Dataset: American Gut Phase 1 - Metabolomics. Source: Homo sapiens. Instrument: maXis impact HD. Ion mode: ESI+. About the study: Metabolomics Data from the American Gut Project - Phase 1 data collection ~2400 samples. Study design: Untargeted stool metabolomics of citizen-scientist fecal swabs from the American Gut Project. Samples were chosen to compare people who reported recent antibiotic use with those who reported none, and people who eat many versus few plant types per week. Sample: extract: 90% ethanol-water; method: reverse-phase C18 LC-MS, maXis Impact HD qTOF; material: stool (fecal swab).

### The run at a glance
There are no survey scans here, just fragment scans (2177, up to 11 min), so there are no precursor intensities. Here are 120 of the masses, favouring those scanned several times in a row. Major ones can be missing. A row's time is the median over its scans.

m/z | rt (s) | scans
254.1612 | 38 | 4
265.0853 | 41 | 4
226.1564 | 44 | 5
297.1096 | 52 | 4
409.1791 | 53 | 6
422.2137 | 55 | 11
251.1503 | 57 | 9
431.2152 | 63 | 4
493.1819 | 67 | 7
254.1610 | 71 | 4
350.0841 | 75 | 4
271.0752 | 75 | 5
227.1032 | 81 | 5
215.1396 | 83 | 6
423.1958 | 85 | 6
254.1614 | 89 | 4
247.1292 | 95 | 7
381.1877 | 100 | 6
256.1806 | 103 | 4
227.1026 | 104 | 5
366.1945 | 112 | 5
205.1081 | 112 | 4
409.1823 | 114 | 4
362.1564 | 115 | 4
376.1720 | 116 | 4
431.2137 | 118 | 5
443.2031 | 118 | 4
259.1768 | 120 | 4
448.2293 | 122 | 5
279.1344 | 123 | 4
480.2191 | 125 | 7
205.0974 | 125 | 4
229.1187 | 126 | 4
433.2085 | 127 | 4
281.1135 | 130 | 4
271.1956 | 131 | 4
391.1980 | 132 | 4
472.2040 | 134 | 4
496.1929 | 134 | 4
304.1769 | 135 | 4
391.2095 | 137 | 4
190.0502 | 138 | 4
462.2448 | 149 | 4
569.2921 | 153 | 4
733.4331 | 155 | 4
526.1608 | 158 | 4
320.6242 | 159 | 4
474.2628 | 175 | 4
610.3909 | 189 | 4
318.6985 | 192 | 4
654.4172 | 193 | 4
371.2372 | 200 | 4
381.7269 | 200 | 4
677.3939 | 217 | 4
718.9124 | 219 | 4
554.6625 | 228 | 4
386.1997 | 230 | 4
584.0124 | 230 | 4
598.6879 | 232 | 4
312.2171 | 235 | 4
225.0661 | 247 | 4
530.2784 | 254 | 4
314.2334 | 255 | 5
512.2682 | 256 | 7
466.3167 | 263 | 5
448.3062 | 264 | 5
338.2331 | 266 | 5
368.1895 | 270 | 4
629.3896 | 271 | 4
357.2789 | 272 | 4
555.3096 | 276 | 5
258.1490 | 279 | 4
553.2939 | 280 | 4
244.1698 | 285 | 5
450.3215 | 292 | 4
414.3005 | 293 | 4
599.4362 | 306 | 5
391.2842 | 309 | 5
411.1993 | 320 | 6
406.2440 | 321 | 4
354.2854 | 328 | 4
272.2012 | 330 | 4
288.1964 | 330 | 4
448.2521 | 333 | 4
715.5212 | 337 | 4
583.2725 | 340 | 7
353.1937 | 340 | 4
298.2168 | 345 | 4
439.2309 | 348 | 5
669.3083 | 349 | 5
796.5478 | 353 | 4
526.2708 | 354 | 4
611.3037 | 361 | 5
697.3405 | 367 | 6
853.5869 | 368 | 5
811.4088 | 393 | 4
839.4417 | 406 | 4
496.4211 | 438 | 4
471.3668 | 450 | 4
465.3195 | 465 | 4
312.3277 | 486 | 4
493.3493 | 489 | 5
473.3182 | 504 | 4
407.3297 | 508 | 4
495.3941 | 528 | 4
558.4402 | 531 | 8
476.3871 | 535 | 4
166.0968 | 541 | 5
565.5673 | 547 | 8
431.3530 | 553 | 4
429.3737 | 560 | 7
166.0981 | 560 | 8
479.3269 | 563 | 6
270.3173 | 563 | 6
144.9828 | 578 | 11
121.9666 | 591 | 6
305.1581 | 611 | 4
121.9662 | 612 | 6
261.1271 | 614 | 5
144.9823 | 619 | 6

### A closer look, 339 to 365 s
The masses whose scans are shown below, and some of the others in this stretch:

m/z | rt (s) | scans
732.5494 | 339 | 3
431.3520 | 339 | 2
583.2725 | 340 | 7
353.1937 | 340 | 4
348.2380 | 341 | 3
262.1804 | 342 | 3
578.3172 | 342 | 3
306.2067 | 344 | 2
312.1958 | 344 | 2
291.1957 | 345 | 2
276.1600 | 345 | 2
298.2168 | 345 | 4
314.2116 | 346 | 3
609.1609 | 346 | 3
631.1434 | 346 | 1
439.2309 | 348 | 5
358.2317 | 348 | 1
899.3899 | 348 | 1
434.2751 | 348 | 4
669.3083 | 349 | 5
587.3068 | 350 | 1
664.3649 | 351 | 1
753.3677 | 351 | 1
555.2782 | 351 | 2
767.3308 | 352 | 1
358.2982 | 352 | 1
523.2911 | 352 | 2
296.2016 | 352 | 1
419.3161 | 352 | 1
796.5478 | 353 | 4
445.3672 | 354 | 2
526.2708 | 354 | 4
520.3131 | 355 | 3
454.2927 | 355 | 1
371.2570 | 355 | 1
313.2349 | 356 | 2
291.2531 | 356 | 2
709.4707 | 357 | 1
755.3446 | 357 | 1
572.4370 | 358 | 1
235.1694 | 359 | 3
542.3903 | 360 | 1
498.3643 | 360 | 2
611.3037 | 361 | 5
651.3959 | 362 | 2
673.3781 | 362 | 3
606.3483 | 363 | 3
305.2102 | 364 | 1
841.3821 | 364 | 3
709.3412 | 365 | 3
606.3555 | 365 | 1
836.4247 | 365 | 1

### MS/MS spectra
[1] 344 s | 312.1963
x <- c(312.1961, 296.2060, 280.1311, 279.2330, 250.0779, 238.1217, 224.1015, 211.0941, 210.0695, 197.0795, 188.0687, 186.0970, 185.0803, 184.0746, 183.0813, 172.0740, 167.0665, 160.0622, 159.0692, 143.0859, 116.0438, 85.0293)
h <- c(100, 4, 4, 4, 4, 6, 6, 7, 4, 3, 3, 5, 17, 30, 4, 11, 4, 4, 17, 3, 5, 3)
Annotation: By mass alone: 143.0859 C11H11+. Formula: undetermined. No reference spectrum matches.

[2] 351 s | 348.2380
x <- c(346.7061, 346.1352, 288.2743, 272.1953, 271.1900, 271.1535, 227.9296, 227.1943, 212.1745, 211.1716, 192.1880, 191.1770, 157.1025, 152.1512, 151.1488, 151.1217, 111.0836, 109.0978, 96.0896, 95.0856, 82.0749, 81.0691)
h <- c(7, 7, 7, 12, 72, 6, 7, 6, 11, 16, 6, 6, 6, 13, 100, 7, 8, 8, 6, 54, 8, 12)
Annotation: Best ion formula, uncertain: C17H34NO6+. This scan alone may not settle the call.
Peak assignments:
- m/z 81.0691 C6H9+
- m/z 95.0856 C7H11+
- m/z 151.1488 C11H19+
- m/z 271.1535 C14H23O5+
- m/z 271.1900 C15H27O4+ (C2H7NO2 lost)

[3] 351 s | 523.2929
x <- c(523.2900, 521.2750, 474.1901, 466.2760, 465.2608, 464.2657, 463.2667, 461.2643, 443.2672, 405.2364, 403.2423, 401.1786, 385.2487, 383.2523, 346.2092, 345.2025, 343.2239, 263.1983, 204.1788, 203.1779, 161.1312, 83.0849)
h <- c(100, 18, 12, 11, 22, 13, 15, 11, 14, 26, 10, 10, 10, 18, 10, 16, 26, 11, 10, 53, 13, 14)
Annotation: Formula: undetermined. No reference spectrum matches.

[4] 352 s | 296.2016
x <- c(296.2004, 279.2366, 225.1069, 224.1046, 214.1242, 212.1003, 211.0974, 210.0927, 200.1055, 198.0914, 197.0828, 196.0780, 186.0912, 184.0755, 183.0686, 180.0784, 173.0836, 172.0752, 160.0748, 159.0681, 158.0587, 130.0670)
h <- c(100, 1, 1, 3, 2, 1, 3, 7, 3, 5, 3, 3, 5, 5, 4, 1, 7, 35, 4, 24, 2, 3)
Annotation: Ion formula C20H26NO+; adduct and structure open. Class: Quinolines and derivatives.
Peak assignments:
- m/z 159.0681 C10H9NO+•
- m/z 172.0752 C11H10NO+
- m/z 173.0836 C11H11NO+•
- m/z 183.0686 C12H9NO+•
- m/z 184.0755 C12H10NO+
- m/z 186.0912 C12H12NO+
- m/z 198.0914 C13H12NO+ (C7H14 lost)
- m/z 210.0927 C14H12NO+ (C6H14 lost)
- m/z 296.2004 C20H26NO+ precursor

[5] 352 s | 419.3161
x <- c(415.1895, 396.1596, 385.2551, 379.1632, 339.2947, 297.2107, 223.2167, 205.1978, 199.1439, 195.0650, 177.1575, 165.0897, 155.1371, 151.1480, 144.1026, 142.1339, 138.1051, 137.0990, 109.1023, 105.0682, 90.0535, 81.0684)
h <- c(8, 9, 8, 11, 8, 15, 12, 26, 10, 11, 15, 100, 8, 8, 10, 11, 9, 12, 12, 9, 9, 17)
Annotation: Ion C26H43O4+, likely [M+H]+ of C26H42O4; structure open.

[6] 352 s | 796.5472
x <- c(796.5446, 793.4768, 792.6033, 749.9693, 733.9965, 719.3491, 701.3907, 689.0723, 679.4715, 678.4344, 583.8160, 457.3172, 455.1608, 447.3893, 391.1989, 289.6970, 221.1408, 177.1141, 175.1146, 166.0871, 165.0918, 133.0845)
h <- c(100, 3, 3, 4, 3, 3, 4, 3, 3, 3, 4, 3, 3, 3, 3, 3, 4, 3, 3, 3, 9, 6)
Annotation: By mass alone: 166.0871 C9H12NO2+, 165.0918 C10H13O2+. Formula: undetermined. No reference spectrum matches.

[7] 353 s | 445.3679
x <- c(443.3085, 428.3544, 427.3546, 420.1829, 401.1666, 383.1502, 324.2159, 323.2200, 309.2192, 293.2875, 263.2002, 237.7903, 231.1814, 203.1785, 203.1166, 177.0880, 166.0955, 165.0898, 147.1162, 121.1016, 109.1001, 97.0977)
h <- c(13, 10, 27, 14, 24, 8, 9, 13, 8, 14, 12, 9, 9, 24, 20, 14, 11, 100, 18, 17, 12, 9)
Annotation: Best ion formula, uncertain: C29H49O3+.

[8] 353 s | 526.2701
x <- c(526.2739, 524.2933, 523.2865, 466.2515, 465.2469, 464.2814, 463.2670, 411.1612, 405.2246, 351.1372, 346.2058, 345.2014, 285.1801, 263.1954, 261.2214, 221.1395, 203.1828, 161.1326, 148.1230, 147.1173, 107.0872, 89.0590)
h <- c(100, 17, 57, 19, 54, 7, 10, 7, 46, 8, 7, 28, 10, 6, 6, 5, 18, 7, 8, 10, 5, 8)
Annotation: By mass alone: 161.1326 C12H17+, 147.1173 C11H15+. Formula: undetermined. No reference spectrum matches.

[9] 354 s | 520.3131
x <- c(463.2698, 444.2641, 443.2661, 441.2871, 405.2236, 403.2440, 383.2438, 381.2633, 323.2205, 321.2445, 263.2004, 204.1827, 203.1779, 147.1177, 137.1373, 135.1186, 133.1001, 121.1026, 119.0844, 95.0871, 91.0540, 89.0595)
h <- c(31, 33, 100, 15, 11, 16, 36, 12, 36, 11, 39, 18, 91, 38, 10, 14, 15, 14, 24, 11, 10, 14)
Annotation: Best ion formula, uncertain: C25H46NO10+. This scan alone may not settle the call.

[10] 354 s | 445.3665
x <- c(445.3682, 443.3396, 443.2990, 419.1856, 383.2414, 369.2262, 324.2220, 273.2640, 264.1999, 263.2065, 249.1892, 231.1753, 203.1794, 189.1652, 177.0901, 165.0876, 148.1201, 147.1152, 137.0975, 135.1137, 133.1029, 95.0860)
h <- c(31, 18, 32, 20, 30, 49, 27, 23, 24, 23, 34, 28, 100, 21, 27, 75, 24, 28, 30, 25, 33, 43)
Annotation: Best ion formula, uncertain: C29H49O3+. This scan alone may not settle the call. Some main peaks are unassigned, so the spectrum may be mixed.

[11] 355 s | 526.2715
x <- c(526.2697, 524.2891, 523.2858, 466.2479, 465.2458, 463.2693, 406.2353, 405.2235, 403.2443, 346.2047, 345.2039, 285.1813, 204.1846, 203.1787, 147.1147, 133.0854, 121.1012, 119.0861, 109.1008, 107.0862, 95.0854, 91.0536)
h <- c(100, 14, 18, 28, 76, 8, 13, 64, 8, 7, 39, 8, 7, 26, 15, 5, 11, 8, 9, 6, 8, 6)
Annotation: By mass alone: 121.1012 C9H13+, 119.0861 C9H11+, 107.0862 C8H11+, 95.0854 C7H11+. Formula: undetermined. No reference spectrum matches.

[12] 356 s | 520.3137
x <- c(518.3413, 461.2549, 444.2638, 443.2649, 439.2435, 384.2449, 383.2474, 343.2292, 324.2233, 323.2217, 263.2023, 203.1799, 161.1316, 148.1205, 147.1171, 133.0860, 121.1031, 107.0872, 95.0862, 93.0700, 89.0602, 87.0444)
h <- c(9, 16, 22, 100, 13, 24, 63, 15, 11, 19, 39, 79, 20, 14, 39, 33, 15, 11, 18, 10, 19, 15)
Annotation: By mass alone: 147.1171 C11H15+, 95.0862 C7H11+, 93.0700 C7H9+, 89.0602 C4H9O2+, 87.0444 C4H7O2+. Formula: undetermined. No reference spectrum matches.

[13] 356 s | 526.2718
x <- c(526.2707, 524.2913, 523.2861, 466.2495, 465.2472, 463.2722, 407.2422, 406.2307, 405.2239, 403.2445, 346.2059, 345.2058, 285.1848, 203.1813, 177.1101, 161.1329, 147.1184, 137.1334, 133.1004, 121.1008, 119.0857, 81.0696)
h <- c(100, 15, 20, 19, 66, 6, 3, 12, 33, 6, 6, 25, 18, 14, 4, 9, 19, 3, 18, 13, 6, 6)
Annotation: By mass alone: 161.1329 C12H17+, 119.0857 C9H11+, 81.0696 C6H9+. Formula: undetermined. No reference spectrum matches.

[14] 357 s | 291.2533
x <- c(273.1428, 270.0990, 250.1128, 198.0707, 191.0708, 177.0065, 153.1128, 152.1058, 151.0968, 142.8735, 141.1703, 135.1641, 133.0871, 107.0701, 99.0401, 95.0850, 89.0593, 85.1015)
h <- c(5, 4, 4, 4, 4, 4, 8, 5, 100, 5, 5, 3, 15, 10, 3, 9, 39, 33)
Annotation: Tentatively 2-[2-(2-decoxyethoxy)ethoxy]ethanol, CCCCCCCCCCOCCOCCOCCO or a related isomer (C16H34O4, [M+H]+). Class: Organooxygen compounds. This scan alone may not settle the call.
Peak assignments:
- m/z 85.1015 C6H13+
- m/z 95.0850 C7H11+
- m/z 107.0701 C4H11O3+
- m/z 151.0968 C6H15O4+

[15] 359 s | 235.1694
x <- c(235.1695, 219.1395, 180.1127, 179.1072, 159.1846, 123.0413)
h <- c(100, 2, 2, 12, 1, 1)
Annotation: Tentatively 3,5-Ditert-butyl-4-hydroxybenzaldehyde, CC(C)(C)c1cc(C=O)cc(C(C)(C)C)c1O or a related isomer (C15H22O2, [M+H]+). This scan alone may not settle the call.
Peak assignments:
- m/z 179.1072 C11H15O2+ (C4H8 lost)
- m/z 235.1695 C15H23O2+ precursor
Candidates for C15H22O2 [M+H]+, with the chance of each:
- 3,5-Ditert-butyl-4-hydroxybenzaldehyde, CC(C)(C)c1cc(C=O)cc(C(C)(C)C)c1O (0.43)
- 3,5-Di-tert-butylsalicylaldehyde, CC(C)(C)c1cc(C=O)c(O)c(C(C)(C)C)c1 (0.13)
- 3,5-Di-tert-butylbenzoic acid, CC(C)(C)c1cc(C(=O)O)cc(C(C)(C)C)c1 (0.05)
- other (0.39)

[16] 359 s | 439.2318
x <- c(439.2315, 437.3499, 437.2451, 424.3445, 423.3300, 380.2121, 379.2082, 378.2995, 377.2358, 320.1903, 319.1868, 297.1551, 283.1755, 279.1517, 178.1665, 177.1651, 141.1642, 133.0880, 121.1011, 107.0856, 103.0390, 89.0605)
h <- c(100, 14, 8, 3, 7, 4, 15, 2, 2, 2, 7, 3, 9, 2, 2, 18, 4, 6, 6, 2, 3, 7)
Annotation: Best ion formula, uncertain: C21H36NaO8+. This scan alone may not settle the call.

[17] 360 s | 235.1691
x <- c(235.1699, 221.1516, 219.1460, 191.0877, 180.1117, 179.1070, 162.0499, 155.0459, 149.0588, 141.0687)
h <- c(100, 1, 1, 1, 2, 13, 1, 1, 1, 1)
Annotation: Ion C15H23O2+, likely [M+H]+ of C15H22O2; structure open. This scan alone may not settle the call.
Peak assignments:
- m/z 179.1070 C11H15O2+ (C4H8 lost)
- m/z 235.1699 C15H23O2+ precursor

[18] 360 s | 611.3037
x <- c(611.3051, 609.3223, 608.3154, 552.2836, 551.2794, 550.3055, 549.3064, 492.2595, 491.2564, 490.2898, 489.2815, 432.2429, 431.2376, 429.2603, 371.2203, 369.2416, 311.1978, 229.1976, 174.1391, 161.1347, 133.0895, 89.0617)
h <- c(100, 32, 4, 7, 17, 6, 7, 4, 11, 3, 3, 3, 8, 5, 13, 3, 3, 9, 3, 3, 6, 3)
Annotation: Best ion formula, uncertain: C29H48NaO12+. This scan alone may not settle the call.

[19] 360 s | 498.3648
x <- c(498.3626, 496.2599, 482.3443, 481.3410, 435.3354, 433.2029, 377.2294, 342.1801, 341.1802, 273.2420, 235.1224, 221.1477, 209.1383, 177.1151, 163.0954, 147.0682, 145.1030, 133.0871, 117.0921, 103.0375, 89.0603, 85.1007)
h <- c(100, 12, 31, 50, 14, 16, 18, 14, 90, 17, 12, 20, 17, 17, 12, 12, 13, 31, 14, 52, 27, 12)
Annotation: Ion formula C24H52NO9+; adduct and structure open. This scan alone may not settle the call.

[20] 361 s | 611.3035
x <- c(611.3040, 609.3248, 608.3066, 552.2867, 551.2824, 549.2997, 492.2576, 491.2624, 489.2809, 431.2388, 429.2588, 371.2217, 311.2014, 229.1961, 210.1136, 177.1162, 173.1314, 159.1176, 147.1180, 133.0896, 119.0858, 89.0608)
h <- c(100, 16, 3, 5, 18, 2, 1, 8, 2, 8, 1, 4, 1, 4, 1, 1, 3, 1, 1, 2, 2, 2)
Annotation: Best ion formula, uncertain: C29H48NaO12+. This scan alone may not settle the call.

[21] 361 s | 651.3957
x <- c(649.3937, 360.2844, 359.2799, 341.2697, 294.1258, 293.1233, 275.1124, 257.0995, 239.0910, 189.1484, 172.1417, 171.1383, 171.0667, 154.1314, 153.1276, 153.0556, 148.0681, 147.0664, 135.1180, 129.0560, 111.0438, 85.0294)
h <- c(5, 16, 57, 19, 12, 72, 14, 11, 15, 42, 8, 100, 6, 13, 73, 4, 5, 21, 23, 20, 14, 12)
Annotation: Ion C32H59O13+, likely [M+H]+ of C32H58O13; structure open.
Peak assignments:
- m/z 85.0294 C4H5O2+
- m/z 111.0438 C6H7O2+
- m/z 135.1180 C10H15+
- m/z 147.0664 C6H11O4+
- m/z 153.0556 C8H9O3+
- m/z 153.1276 C10H17O+
- m/z 171.1383 C10H19O2+
- m/z 189.1484 C10H21O3+
- m/z 239.0910 C12H15O5+
- m/z 275.1124 C12H19O7+
- m/z 293.1233 C12H21O8+
- m/z 341.2697 C20H37O4+
- m/z 359.2799 C20H39O5+
Candidates for C32H58O13 [M+H]+, with the chance of each:
- Rha-Rha-C10-C10, CCCCCCCC(CC(=O)O)OC(=O)CC(CCCCCCC)OC1OC(C)C(O)C(O)C1OC1OC(C)C(O)C(O)C1O (0.49)
- CCCCCCCC(CC(=O)O)OC(=O)CC(CCCCCCC)OC1OC(C)C(O)C(OC2OC(C)C(O)C(O)C2O)C1O (0.08)
- other (0.43)

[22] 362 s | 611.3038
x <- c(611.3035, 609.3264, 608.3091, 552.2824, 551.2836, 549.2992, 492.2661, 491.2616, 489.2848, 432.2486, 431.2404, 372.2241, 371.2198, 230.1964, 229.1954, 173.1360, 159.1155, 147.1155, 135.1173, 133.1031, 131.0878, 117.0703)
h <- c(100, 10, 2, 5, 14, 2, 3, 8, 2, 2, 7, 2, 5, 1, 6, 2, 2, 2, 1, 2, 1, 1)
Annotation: Best ion formula, uncertain: C29H48NaO12+. This scan alone may not settle the call.
Peak assignments:
- m/z 117.0703 C9H9+
- m/z 135.1173 C10H15+
- m/z 229.1954 C17H25+
- m/z 371.2198 C21H32NaO4+
- m/z 431.2404 C23H36NaO6+
- m/z 432.2486 C23H37NaO6+•
- m/z 489.2848 C28H41O7+
- m/z 491.2616 C25H40NaO8+
- m/z 551.2836 C27H44NaO10+ (C2H4O2 lost)
- m/z 611.3035 C29H48NaO12+ precursor

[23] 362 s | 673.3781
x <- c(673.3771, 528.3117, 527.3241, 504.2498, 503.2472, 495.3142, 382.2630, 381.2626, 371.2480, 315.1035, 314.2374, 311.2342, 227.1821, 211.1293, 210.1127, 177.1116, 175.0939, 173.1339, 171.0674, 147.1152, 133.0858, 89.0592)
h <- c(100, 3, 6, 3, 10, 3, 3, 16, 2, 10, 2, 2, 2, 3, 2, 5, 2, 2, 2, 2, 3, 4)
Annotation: Appears at about the same time as scan 21, and the two masses fit one molecule, C32H58O13, as [M+H]+ there and [M+Na]+ here. Tentatively Rha-Rha-C10-C10, CCCCCCCC(CC(=O)O)OC(=O)CC(CCCCCCC)OC1OC(C)C(O)C(O)C1OC1OC(C)C(O)C(O)C1O or a related isomer (C32H58O13, [M+Na]+). Class: Fatty Acyls. This scan alone may not settle the call.
Peak assignments:
- m/z 89.0592 C4H9O2+
- m/z 177.1116 C8H17O4+
- m/z 311.2342 C20H32NaO+
- m/z 381.2626 C20H38NaO5+
- m/z 503.2472 C22H40NaO11+
- m/z 527.3241 C28H47O9+

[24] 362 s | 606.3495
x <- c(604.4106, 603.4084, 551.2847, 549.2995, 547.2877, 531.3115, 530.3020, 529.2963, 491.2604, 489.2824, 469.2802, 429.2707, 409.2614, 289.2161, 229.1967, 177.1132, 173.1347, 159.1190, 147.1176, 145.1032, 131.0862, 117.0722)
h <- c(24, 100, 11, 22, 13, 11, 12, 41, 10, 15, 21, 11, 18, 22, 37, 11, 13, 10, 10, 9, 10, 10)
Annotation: Best ion formula, uncertain: C29H52NO12+. This scan alone may not settle the call. Some main peaks are unassigned, so the spectrum may be mixed.

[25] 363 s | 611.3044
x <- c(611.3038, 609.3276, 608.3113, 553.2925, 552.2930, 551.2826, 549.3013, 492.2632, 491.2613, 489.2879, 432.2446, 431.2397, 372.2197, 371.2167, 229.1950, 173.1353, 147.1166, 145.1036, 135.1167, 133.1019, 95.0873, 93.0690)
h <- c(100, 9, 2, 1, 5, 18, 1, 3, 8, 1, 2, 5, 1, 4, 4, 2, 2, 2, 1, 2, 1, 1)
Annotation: Best ion formula, uncertain: C29H48NaO12+. This scan alone may not settle the call.
Peak assignments:
- m/z 135.1167 C10H15+
- m/z 147.1166 C11H15+
- m/z 229.1950 C17H25+
- m/z 491.2613 C25H40NaO8+
- m/z 551.2826 C27H44NaO10+ (C2H4O2 lost)
- m/z 611.3038 C29H48NaO12+ precursor

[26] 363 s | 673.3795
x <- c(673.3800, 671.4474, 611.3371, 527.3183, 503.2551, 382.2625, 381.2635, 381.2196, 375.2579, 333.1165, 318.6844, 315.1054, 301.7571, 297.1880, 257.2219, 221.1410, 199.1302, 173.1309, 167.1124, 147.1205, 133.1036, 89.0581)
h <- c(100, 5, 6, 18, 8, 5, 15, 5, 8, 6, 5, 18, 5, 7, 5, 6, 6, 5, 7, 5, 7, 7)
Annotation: Appears at about the same time as scan 21, and the two masses fit one molecule, C32H58O13, as [M+H]+ there and [M+Na]+ here. So this ion is probably C32H58NaO13+.

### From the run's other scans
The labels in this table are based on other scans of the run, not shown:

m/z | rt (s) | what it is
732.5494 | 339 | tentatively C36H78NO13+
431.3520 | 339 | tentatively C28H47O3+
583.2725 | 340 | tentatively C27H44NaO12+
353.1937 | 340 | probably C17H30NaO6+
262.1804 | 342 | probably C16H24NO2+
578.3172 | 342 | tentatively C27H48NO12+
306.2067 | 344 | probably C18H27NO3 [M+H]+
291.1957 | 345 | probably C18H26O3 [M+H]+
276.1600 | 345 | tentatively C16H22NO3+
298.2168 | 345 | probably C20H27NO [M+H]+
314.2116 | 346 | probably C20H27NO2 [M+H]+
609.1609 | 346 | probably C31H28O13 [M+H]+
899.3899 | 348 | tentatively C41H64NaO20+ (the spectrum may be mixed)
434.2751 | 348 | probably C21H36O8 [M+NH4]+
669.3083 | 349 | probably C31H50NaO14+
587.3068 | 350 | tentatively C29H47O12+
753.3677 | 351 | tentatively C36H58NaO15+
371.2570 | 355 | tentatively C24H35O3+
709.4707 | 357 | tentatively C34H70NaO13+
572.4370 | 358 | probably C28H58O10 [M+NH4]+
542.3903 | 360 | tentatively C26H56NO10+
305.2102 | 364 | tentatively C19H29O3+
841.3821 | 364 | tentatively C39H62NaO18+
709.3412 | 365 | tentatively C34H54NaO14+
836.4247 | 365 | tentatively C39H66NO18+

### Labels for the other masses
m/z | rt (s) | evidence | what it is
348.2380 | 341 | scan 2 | tentatively C17H34NO6+
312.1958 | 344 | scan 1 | not assigned
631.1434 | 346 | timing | probably [M+Na]+ of the molecule that gives 609.1609 (C31H28O13)
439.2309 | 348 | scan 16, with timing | probably [M+Na]+ of the molecule that gives 434.2751 (C21H36O8)
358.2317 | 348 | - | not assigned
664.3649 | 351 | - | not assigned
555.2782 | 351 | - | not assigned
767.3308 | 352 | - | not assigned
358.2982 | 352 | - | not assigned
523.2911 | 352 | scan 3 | not assigned
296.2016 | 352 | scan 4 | C20H26NO+
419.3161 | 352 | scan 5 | probably C26H42O4 [M+H]+
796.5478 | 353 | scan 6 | not assigned
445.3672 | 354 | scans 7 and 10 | tentatively C29H49O3+
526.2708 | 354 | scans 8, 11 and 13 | not assigned
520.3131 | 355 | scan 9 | tentatively C25H46NO10+
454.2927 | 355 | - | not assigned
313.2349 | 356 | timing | probably [M+Na]+ of the molecule that gives 291.2531 (tentatively 2-[2-(2-decoxyethoxy)ethoxy]ethanol or an isomer), usually a lab contaminant
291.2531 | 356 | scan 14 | tentatively 2-[2-(2-decoxyethoxy)ethoxy]ethanol or an isomer, C16H34O4 [M+H]+, usually a lab contaminant
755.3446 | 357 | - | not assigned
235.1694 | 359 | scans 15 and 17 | tentatively 3,5-Ditert-butyl-4-hydroxybenzaldehyde or an isomer, C15H22O2 [M+H]+, usually a lab contaminant
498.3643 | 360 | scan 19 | probably C24H52NO9+
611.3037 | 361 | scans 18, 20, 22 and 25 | tentatively C29H48NaO12+
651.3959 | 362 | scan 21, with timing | probably [M+H]+ of the molecule that gives 673.3781 (tentatively Rha-Rha-C10-C10 or an isomer)
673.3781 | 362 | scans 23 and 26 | tentatively Rha-Rha-C10-C10 or an isomer, C32H58O13 [M+Na]+
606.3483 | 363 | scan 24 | tentatively C29H52NO12+ (the spectrum may be mixed)
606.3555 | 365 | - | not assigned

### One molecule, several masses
- At 346 s, 2 masses probably come from one molecule, C31H28O13: 609.1609 [M+H]+ and 631.1434 [M+Na]+.
- At 348 s, 2 masses probably come from one molecule, C21H36O8: 434.2751 [M+NH4]+ and 439.2309 [M+Na]+.
- At 356 s, 2 masses probably come from one molecule, tentatively 2-[2-(2-decoxyethoxy)ethoxy]ethanol or an isomer (C16H34O4), usually a lab contaminant: 291.2531 [M+H]+ and 313.2349 [M+Na]+.
- At 362 s, 2 masses probably come from one molecule, tentatively Rha-Rha-C10-C10 or an isomer (C32H58O13): 673.3781 [M+Na]+ and 651.3959 [M+H]+.